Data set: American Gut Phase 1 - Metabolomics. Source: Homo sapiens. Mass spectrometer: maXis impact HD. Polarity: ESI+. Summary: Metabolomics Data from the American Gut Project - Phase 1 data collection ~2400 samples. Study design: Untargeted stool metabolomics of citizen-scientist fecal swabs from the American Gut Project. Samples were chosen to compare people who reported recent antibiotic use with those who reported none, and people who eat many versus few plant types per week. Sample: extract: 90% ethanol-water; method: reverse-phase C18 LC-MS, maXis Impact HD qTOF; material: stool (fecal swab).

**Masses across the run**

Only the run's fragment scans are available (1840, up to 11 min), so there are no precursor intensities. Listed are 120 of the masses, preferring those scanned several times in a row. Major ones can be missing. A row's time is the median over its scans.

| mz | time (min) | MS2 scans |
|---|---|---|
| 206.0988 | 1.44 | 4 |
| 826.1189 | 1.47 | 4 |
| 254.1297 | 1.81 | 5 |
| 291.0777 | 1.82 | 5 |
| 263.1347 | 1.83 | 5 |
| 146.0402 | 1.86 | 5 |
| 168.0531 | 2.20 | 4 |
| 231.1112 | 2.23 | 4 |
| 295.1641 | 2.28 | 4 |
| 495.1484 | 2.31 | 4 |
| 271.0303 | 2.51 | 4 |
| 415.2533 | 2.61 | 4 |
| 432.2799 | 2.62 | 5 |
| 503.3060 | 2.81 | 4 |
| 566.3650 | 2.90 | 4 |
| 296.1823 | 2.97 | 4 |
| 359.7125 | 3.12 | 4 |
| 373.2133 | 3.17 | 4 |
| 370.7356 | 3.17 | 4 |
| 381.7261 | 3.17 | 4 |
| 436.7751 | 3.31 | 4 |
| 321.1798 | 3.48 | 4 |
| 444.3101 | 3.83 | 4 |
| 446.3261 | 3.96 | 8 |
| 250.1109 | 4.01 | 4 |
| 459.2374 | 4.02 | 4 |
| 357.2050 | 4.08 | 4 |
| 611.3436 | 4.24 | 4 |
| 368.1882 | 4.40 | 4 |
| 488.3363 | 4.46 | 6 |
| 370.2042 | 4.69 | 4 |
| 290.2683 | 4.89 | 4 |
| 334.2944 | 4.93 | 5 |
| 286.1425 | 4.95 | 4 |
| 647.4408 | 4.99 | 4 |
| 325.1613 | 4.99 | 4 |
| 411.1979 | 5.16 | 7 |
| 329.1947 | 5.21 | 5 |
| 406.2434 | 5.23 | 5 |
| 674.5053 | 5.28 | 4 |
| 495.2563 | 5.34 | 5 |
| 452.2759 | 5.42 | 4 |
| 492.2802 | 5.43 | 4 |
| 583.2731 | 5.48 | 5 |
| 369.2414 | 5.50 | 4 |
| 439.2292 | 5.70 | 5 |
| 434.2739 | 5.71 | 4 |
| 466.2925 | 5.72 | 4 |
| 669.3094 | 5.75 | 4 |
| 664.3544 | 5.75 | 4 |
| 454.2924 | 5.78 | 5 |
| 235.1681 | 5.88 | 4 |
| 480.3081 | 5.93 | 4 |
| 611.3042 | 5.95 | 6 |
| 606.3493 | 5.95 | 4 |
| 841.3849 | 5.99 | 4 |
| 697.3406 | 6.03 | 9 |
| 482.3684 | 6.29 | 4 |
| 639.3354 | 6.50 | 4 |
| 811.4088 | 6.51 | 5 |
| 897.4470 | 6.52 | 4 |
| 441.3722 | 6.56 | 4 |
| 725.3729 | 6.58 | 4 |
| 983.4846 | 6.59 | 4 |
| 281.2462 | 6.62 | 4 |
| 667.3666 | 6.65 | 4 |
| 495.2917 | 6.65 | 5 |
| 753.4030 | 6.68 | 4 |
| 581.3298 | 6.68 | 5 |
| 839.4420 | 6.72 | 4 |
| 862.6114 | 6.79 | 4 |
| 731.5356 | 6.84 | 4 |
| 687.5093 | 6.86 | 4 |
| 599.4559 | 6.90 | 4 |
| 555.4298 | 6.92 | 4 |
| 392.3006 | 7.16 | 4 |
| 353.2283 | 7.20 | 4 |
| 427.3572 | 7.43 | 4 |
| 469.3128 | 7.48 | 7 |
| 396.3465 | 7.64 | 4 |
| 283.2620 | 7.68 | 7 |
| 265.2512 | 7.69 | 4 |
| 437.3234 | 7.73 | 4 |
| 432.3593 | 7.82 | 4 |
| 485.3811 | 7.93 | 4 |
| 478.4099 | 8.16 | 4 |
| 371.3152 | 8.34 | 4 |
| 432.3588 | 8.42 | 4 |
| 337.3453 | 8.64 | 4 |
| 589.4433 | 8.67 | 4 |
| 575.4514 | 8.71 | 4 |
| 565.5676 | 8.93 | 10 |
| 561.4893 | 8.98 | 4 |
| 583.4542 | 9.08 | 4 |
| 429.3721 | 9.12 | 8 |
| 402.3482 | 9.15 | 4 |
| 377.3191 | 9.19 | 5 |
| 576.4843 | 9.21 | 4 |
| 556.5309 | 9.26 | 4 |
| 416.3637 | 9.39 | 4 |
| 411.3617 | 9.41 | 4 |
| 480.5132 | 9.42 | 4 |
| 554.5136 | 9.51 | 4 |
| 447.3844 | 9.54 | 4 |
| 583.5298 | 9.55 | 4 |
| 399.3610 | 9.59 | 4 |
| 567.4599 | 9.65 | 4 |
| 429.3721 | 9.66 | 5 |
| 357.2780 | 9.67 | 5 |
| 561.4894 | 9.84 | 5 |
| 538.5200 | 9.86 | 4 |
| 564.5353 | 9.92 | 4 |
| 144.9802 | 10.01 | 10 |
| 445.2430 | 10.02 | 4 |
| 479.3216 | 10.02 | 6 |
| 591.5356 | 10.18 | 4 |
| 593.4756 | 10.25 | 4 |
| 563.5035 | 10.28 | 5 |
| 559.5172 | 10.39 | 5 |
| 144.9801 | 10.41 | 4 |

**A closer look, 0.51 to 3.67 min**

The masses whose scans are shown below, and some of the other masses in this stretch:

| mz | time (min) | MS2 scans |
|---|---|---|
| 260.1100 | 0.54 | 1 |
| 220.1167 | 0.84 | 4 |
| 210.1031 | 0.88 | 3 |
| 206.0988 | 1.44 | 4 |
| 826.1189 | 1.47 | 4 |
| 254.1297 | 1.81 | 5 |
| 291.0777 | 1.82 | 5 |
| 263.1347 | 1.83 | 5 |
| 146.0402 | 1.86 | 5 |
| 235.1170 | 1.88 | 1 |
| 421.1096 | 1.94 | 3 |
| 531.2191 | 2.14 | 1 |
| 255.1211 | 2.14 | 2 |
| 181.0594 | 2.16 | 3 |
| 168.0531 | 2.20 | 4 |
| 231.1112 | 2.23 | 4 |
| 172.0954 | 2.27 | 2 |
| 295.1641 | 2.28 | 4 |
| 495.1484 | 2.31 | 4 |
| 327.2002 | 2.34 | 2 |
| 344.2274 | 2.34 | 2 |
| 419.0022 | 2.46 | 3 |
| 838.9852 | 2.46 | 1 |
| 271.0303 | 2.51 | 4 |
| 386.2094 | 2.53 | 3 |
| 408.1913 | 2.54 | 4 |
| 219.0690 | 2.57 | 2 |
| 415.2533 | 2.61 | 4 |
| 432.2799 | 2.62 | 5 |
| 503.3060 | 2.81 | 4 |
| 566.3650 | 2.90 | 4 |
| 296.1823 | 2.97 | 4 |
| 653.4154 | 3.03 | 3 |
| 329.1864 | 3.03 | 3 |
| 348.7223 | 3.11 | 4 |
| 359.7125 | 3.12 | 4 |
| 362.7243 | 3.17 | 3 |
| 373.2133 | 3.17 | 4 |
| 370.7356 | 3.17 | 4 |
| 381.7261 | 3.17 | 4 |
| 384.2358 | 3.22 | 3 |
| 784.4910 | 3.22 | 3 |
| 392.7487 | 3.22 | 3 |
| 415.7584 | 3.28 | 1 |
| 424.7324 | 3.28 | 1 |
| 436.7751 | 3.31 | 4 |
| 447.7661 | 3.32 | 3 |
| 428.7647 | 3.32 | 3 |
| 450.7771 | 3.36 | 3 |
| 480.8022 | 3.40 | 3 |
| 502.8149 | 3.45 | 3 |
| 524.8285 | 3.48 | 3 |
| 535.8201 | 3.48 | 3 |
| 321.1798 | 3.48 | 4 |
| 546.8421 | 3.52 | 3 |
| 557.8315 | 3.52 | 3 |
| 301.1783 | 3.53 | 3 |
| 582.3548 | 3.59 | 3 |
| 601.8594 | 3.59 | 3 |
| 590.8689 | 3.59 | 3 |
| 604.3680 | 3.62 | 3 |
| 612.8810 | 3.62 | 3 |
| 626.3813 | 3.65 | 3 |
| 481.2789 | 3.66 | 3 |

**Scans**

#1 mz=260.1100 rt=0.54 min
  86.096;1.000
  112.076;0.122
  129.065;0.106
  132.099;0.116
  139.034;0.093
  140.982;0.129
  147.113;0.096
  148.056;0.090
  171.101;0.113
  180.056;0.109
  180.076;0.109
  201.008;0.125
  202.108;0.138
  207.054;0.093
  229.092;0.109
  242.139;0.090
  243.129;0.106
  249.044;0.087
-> Likely formula C9H19NO6 ([M+Na]+, ion C9H19NNaO6+). Another ion of the same compound would help confirm this. Confidence 0.70.
Fragment ions:
- 171.101 C9H15O3+
- 139.034 C5H8NaO3+
- 112.076 C6H10NO+
- 86.096 C5H12N+

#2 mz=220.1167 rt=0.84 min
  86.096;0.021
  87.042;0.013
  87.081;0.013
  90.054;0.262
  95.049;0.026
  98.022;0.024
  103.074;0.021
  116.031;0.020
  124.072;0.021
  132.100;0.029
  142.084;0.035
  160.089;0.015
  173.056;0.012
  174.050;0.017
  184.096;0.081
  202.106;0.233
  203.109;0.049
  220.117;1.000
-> Formula C9H17NO5, ion [M+H]+. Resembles pantothenic acid (C(=O)(NCCC(=O)O)C(O)C(C)(C)CO) but not peak for peak; possibly an isomer.
Fragment ions:
- 220.117 C9H18NO5+ precursor
- 202.106 C9H16NO4+
- 184.096 C9H14NO3+
- 142.084 C7H12NO2+
- 103.074 C5H11O2+
- 95.049 C6H7O+
- 90.054 C3H8NO2+

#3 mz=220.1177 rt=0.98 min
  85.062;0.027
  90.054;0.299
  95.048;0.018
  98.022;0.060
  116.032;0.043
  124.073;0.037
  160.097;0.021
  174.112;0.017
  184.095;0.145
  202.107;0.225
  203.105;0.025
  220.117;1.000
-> Neutral formula C9H17NO5 ([M+H]+); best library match pantothenic acid, SMILES CC(C)(CO)C(O)C(=O)NCCC(=O)O. (Organic oxygen compounds > Organooxygen compounds).
Fragment ions:
- 220.117 C9H18NO5+ precursor
- 202.107 C9H16NO4+
- 184.095 C9H14NO3+
- 160.097 C7H14NO3+
- 116.032 C4H6NO3+
- 98.022 C4H4NO2+
- 95.048 C6H7O+
- 90.054 C3H8NO2+

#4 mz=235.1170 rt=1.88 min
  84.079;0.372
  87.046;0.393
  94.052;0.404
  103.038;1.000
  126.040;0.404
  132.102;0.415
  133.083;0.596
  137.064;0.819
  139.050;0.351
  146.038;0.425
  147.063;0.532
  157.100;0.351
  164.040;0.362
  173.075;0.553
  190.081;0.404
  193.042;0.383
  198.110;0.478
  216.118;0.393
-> Low-mass fragments fit 132.102 C6H14NO2+, 103.038 C4H7O3+, 84.079 C5H10N+. No confident formula. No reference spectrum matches.

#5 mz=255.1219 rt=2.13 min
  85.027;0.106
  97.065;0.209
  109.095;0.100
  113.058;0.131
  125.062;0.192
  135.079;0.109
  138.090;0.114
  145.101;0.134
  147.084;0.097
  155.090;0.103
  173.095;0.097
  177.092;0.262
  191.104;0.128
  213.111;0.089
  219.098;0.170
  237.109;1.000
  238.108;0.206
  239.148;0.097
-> Tentative composition C13H19O5+.

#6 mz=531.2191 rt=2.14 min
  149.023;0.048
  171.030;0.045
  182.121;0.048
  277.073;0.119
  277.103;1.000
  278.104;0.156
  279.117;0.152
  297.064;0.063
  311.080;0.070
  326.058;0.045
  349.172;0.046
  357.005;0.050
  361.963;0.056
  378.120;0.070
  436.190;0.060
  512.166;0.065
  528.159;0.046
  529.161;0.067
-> Tentative composition C26H36NaO10+. This scan alone may not settle the call. Confidence 0.72.
Fragment ions:
- 279.117 C13H20NaO5+
- 277.103 C13H18NaO5+
- 149.023 C8H5O3+

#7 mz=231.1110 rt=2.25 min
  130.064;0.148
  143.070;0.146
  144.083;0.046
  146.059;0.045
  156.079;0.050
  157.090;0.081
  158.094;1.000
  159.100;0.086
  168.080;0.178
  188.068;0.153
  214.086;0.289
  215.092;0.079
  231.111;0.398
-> Level 3: C13H14N2O2 | [M+H]+ | Tetrahydroharman-3-carboxylic acid or isomer | CC1NC(C(=O)O)Cc2c1[nH]c1ccccc21. (Alkaloids and derivatives > Harmala alkaloids).
Fragment ions:
- 231.111 C13H15N2O2+ precursor
- 214.086 C13H12NO2+
- 188.068 C11H10NO2+
- 168.080 C12H10N+
- 158.094 C11H12N+
- 156.079 C11H10N+
- 146.059 C9H8NO+
- 130.064 C9H8N+

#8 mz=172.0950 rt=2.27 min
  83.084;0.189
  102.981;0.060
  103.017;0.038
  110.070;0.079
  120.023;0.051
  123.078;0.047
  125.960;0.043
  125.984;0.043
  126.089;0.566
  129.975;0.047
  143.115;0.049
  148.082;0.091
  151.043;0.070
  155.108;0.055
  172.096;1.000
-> Losses from the precursor: CH2O2 to 126.089. Low-mass fragments fit 110.070 C5H8N3+, 83.084 C6H11+. No confident formula. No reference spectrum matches.

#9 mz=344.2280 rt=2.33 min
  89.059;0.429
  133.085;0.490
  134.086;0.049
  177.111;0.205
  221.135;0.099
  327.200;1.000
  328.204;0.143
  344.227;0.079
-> Best structure, with high confidence: heptaethylene glycol, OCCOCCOCCOCCOCCOCCOCCO (C14H30O8, [M+NH4]+). Confidence 0.97. Likely class: Organooxygen compounds.
Possible structures for C14H30O8 [M+NH4]+ (probability):
- heptaethylene glycol, OCCOCCOCCOCCOCCOCCOCCO, p=97%
- something else, p=3%
Fragment ions:
- 344.227 C14H34NO8+ precursor
- 327.200 C14H31O8+
- 177.111 C8H17O4+
- 133.085 C6H13O3+
- 89.059 C4H9O2+

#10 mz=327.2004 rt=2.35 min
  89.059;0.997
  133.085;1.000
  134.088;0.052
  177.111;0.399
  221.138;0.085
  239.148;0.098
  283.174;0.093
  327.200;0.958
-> Appears at about the same time as scan 9, and the two masses fit one molecule, C14H30O8, as [M+NH4]+ there and [M+H]+ here. That would make the ion C14H31O8+.
Fragment ions:
- 327.200 C14H31O8+ precursor
- 283.174 C12H27O7+
- 239.148 C10H23O6+
- 221.138 C10H21O5+
- 177.111 C8H17O4+
- 133.085 C6H13O3+
- 89.059 C4H9O2+

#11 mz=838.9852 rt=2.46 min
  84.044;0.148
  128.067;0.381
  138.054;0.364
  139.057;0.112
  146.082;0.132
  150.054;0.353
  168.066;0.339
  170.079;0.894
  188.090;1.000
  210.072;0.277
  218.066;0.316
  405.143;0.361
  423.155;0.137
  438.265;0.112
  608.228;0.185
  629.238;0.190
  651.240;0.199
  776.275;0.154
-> Low-mass fragments fit 138.054 C7H8NO2+, 84.044 C4H6NO+. No confident formula. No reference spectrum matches.

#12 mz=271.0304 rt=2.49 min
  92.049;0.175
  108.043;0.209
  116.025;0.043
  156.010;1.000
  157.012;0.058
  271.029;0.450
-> [M+H]+ of sulfamethizole (C9H10N4O2S2); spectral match. Cc1nnc(NS(=O)(=O)c2ccc(N)cc2)s1. Class: Benzenoids / Benzene and substituted derivatives.
Fragment ions:
- 271.029 C9H11N4O2S2+ precursor
- 156.010 C6H6NO2S+
- 108.043 C6H6NO+
- 92.049 C6H6N+

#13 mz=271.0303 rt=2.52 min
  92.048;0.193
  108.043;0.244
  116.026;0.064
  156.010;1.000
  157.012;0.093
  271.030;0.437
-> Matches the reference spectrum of sulfamethizole. Formula C9H10N4O2S2, ion [M+H]+, structure Cc1nnc(NS(=O)(=O)c2ccc(N)cc2)s1.
Fragment ions:
- 271.030 C9H11N4O2S2+ precursor
- 156.010 C6H6NO2S+
- 116.026 C3H6N3S+
- 108.043 C6H6NO+
- 92.048 C6H6N+

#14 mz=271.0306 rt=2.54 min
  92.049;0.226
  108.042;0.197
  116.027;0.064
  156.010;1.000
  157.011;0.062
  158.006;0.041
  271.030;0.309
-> [M+H]+ of sulfamethizole (C9H10N4O2S2); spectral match. Nc1ccc(S(=O)(=O)Nc2nnc(C)s2)cc1. (Benzenoids > Benzene and substituted derivatives).
Fragment ions:
- 271.030 C9H11N4O2S2+ precursor
- 156.010 C6H6NO2S+
- 116.027 C3H6N3S+
- 108.042 C4H4N4+•
- 92.049 C6H6N+

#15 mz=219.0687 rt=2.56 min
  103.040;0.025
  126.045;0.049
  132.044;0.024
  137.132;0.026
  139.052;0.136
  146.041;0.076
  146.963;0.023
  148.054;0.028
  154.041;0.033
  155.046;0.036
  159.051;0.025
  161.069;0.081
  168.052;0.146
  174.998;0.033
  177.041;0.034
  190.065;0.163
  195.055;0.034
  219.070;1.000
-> No confident formula. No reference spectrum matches.

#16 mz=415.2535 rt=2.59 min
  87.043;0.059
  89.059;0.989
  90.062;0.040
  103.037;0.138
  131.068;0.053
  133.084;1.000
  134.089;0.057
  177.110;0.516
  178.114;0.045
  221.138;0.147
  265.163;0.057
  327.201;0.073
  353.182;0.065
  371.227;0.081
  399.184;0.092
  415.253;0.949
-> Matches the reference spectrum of Nonaethylene glycol. Formula C18H38O10, ion [M+H]+, structure OCCOCCOCCOCCOCCOCCOCCOCCOCCO.
Fragment ions:
- 415.253 C18H39O10+ precursor
- 327.201 C14H31O8+
- 265.163 C12H25O6+
- 221.138 C10H21O5+
- 177.110 C8H17O4+
- 133.084 C6H13O3+
- 89.059 C4H9O2+
- 87.043 C4H7O2+

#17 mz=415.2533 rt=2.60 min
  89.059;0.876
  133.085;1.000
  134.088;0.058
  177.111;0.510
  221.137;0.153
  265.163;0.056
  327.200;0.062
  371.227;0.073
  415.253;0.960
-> Nonaethylene glycol, C18H38O10, [M+H]+, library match (level 2). SMILES OCCOCCOCCOCCOCCOCCOCCOCCOCCO.
Fragment ions:
- 415.253 C18H39O10+ precursor
- 327.200 C14H31O8+
- 265.163 C12H25O6+
- 221.137 C10H21O5+
- 177.111 C8H17O4+
- 133.085 C6H13O3+
- 89.059 C4H9O2+

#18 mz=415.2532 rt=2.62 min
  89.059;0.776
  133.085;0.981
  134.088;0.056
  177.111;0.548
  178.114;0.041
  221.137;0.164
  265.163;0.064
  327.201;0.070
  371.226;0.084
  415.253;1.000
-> Nonaethylene glycol, C18H38O10, [M+H]+, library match (level 2). SMILES OCCOCCOCCOCCOCCOCCOCCOCCOCCO.
Fragment ions:
- 415.253 C18H39O10+ precursor
- 371.226 C16H35O9+
- 327.201 C14H31O8+
- 265.163 C12H25O6+
- 221.137 C10H21O5+
- 177.111 C8H17O4+
- 133.085 C6H13O3+
- 89.059 C4H9O2+

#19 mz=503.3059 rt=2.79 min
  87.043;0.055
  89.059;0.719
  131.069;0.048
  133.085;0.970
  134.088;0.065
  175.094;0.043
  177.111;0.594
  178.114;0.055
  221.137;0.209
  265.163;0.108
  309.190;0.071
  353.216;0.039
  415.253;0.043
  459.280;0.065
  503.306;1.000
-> C22H46O12, seen as [M+H]+. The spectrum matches undecaethylene glycol, C(CO)OCCOCCOCCOCCOCCOCCOCCOCCOCCOCCO (MSI level 2).
Fragment ions:
- 503.306 C22H47O12+ precursor
- 265.163 C12H25O6+
- 221.137 C10H21O5+
- 177.111 C8H17O4+
- 175.094 C8H15O4+
- 133.085 C6H13O3+
- 131.069 C6H11O3+
- 89.059 C4H9O2+
- 87.043 C4H7O2+

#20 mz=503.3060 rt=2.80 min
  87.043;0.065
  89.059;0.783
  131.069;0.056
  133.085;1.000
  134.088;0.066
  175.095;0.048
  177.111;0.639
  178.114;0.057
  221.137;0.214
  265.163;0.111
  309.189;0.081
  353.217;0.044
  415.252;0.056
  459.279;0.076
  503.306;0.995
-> Level 2: undecaethylene glycol | C22H46O12 | [M+H]+ | OCCOCCOCCOCCOCCOCCOCCOCCOCCOCCOCCO. (Organic oxygen compounds / Organooxygen compounds).
Fragment ions:
- 503.306 C22H47O12+ precursor
- 265.163 C12H25O6+
- 221.137 C10H21O5+
- 177.111 C8H17O4+
- 175.095 C8H15O4+
- 133.085 C6H13O3+
- 131.069 C6H11O3+
- 89.059 C4H9O2+
- 87.043 C4H7O2+

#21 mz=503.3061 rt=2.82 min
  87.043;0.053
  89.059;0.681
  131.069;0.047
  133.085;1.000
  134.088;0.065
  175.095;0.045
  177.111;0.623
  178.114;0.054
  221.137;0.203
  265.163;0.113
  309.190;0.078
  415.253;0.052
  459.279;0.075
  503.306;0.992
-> [M+H]+, C22H46O12, OCCOCCOCCOCCOCCOCCOCCOCCOCCOCCOCCO, undecaethylene glycol [level 2].
Fragment ions:
- 503.306 C22H47O12+ precursor
- 265.163 C12H25O6+
- 221.137 C10H21O5+
- 177.111 C8H17O4+
- 175.095 C8H15O4+
- 133.085 C6H13O3+
- 131.069 C6H11O3+
- 89.059 C4H9O2+
- 87.043 C4H7O2+

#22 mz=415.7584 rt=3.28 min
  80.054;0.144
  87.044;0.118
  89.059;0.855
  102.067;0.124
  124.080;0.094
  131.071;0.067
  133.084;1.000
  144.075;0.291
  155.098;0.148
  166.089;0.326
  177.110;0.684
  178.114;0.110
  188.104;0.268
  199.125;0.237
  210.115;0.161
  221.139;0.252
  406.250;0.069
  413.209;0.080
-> Low-mass fragments fit 144.075 C5H10N3O2+, 89.059 C4H9O2+, 87.044 C4H7O2+. No confident formula. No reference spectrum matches.

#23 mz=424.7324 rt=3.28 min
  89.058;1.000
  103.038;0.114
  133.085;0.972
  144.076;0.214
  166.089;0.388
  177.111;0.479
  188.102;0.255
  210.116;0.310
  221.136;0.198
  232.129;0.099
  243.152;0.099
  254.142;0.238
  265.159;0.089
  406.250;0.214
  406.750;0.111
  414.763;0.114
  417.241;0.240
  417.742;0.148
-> Low-mass fragments fit 103.038 C4H7O3+, 89.058 C4H9O2+. No confident formula. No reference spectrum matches.

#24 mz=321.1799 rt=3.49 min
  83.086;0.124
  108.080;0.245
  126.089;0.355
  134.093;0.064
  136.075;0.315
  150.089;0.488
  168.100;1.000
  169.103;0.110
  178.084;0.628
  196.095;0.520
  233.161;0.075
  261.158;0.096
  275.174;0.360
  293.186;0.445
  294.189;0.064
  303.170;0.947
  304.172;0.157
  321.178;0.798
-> Likely formula C17H24N2O4 ([M+H]+, ion C17H25N2O4+). Confidence 0.91.
Fragment ions:
- 321.178 C17H25N2O4+ precursor
- 303.170 C17H23N2O3+
- 275.174 C16H23N2O2+
- 261.158 C15H21N2O2+
- 196.095 C10H14NO3+
- 178.084 C10H12NO2+
- 168.100 C9H14NO2+
- 150.089 C9H12NO+
- 136.075 C8H10NO+
- 108.080 C7H10N+

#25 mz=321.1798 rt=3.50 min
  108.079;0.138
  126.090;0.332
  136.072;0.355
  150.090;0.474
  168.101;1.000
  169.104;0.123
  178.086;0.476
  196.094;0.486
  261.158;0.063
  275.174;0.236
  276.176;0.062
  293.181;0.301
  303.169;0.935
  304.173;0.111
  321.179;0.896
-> Composition C17H25N2O4+; not identified further. Confidence 1.00.
Fragment ions:
- 321.179 C17H25N2O4+ precursor
- 303.169 C17H23N2O3+
- 275.174 C16H23N2O2+
- 261.158 C15H21N2O2+
- 196.094 C10H14NO3+
- 178.086 C10H12NO2+
- 168.101 C9H14NO2+
- 150.090 C9H12NO+
- 126.090 C7H12NO+
- 108.079 C7H10N+

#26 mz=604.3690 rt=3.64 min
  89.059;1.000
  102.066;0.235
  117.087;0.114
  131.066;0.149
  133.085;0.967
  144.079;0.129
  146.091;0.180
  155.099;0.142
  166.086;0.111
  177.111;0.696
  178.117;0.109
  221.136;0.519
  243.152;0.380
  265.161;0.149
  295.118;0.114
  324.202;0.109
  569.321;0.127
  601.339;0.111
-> Composition C30H54NO11+; not identified further. Confidence 0.93.
Fragment ions:
- 295.118 C18H17NO3+•
- 265.161 C12H25O6+
- 221.136 C10H21O5+
- 177.111 C8H17O4+
- 144.079 C10H10N+
- 133.085 C6H13O3+
- 89.059 C4H9O2+

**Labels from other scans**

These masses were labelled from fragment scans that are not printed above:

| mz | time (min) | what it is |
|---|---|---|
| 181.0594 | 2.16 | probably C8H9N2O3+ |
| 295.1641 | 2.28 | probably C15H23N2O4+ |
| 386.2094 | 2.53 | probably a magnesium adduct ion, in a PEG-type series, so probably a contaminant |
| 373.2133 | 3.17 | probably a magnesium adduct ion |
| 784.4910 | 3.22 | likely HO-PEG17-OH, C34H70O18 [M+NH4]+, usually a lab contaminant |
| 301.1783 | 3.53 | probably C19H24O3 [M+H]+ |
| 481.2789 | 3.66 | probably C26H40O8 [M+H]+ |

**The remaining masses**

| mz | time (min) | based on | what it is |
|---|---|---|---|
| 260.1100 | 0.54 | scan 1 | probably C9H19NO6 [M+Na]+ |
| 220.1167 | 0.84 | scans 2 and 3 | putatively pantothenic acid, C9H17NO5 [M+H]+ |
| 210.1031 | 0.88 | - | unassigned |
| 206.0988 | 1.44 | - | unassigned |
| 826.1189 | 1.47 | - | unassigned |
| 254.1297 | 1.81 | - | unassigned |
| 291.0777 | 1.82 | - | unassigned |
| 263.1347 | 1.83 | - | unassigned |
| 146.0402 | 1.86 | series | probably a PEG-type polymer or detergent, in a series with steps of C2H4O |
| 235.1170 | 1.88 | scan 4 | unassigned |
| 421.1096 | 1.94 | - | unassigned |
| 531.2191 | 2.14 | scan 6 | tentatively C26H36NaO10+ |
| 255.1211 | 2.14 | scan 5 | tentatively C13H19O5+ |
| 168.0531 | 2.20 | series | probably a PEG-type polymer or detergent, in a series with steps of C2H4O |
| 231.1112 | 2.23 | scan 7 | tentatively Tetrahydroharman-3-carboxylic acid or an isomer, C13H14N2O2 [M+H]+ |
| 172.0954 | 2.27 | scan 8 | unassigned |
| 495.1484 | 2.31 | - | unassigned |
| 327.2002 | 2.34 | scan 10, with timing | probably [M+H]+ of the molecule that gives 344.2274 (heptaethylene glycol), usually a lab contaminant |
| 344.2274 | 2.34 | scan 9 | heptaethylene glycol, C14H30O8 [M+NH4]+, usually a lab contaminant |
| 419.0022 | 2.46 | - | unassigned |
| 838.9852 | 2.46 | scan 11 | unassigned |
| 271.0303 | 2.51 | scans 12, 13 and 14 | putatively sulfamethizole, C9H10N4O2S2 [M+H]+, often an added standard |
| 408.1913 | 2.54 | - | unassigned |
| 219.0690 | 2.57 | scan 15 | unassigned |
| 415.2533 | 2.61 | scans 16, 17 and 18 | putatively Nonaethylene glycol, C18H38O10 [M+H]+, usually a lab contaminant |
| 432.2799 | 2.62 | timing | probably [M+NH4]+ of the molecule that gives 415.2533 (putatively Nonaethylene glycol), usually a lab contaminant |
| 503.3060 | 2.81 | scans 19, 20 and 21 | putatively undecaethylene glycol, C22H46O12 [M+H]+, usually a lab contaminant |
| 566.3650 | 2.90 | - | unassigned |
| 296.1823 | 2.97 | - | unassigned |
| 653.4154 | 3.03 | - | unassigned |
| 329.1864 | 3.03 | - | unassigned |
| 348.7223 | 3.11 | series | probably a PEG-type polymer or detergent, in a series with steps of C2H4O |
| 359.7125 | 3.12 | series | probably a PEG-type polymer or detergent, in a series with steps of C2H4O |
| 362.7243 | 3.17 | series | probably a PEG-type polymer or detergent, in a series with steps of C2H4O |
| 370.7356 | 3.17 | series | probably a PEG-type polymer or detergent, in a series with steps of C2H4O |
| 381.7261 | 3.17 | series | probably a PEG-type polymer or detergent, in a series with steps of C2H4O |
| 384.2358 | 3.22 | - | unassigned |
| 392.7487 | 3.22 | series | probably a PEG-type polymer or detergent, in a series with steps of C2H4O |
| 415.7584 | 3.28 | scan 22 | unassigned |
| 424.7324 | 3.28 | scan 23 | unassigned |
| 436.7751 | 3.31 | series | probably a PEG-type polymer or detergent, in a series with steps of C2H4O |
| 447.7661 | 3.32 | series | probably a PEG-type polymer or detergent, in a series with steps of C2H4O |
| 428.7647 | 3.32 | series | probably a PEG-type polymer or detergent, in a series with steps of C2H4O |
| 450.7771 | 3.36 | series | probably a PEG-type polymer or detergent, in a series with steps of C2H4O |
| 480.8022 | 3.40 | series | probably a PEG-type polymer or detergent, in a series with steps of C2H4O |
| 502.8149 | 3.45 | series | probably a PEG-type polymer or detergent, in a series with steps of C2H4O |
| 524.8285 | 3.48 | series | probably a PEG-type polymer or detergent, in a series with steps of C2H4O |
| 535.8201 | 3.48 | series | probably a PEG-type polymer or detergent, in a series with steps of C2H4O |
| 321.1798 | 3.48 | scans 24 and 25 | probably C17H24N2O4 [M+H]+ |
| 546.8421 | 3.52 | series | probably a PEG-type polymer or detergent, in a series with steps of C2H4O |
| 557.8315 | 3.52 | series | probably a PEG-type polymer or detergent, in a series with steps of C2H4O |
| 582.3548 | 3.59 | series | probably a PEG-type polymer or detergent, in a series with steps of C2H4O |
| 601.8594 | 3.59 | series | probably a PEG-type polymer or detergent, in a series with steps of C2H4O |
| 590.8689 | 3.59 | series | probably a PEG-type polymer or detergent, in a series with steps of C2H4O |
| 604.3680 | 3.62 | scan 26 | C30H54NO11+, in a PEG-type series, so probably a contaminant |
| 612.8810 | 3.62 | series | probably a PEG-type polymer or detergent, in a series with steps of C2H4O |
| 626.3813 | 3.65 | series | probably a PEG-type polymer or detergent, in a series with steps of C2H4O |

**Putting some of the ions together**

- At 2.34 min, 2 masses probably come from one molecule, heptaethylene glycol (C14H30O8), usually a lab contaminant: 344.2274 [M+NH4]+ and 327.2002 [M+H]+.
- At 2.61 min, 2 masses probably come from one molecule, putatively Nonaethylene glycol (C18H38O10), usually a lab contaminant: 415.2533 [M+H]+ and 432.2799 [M+NH4]+.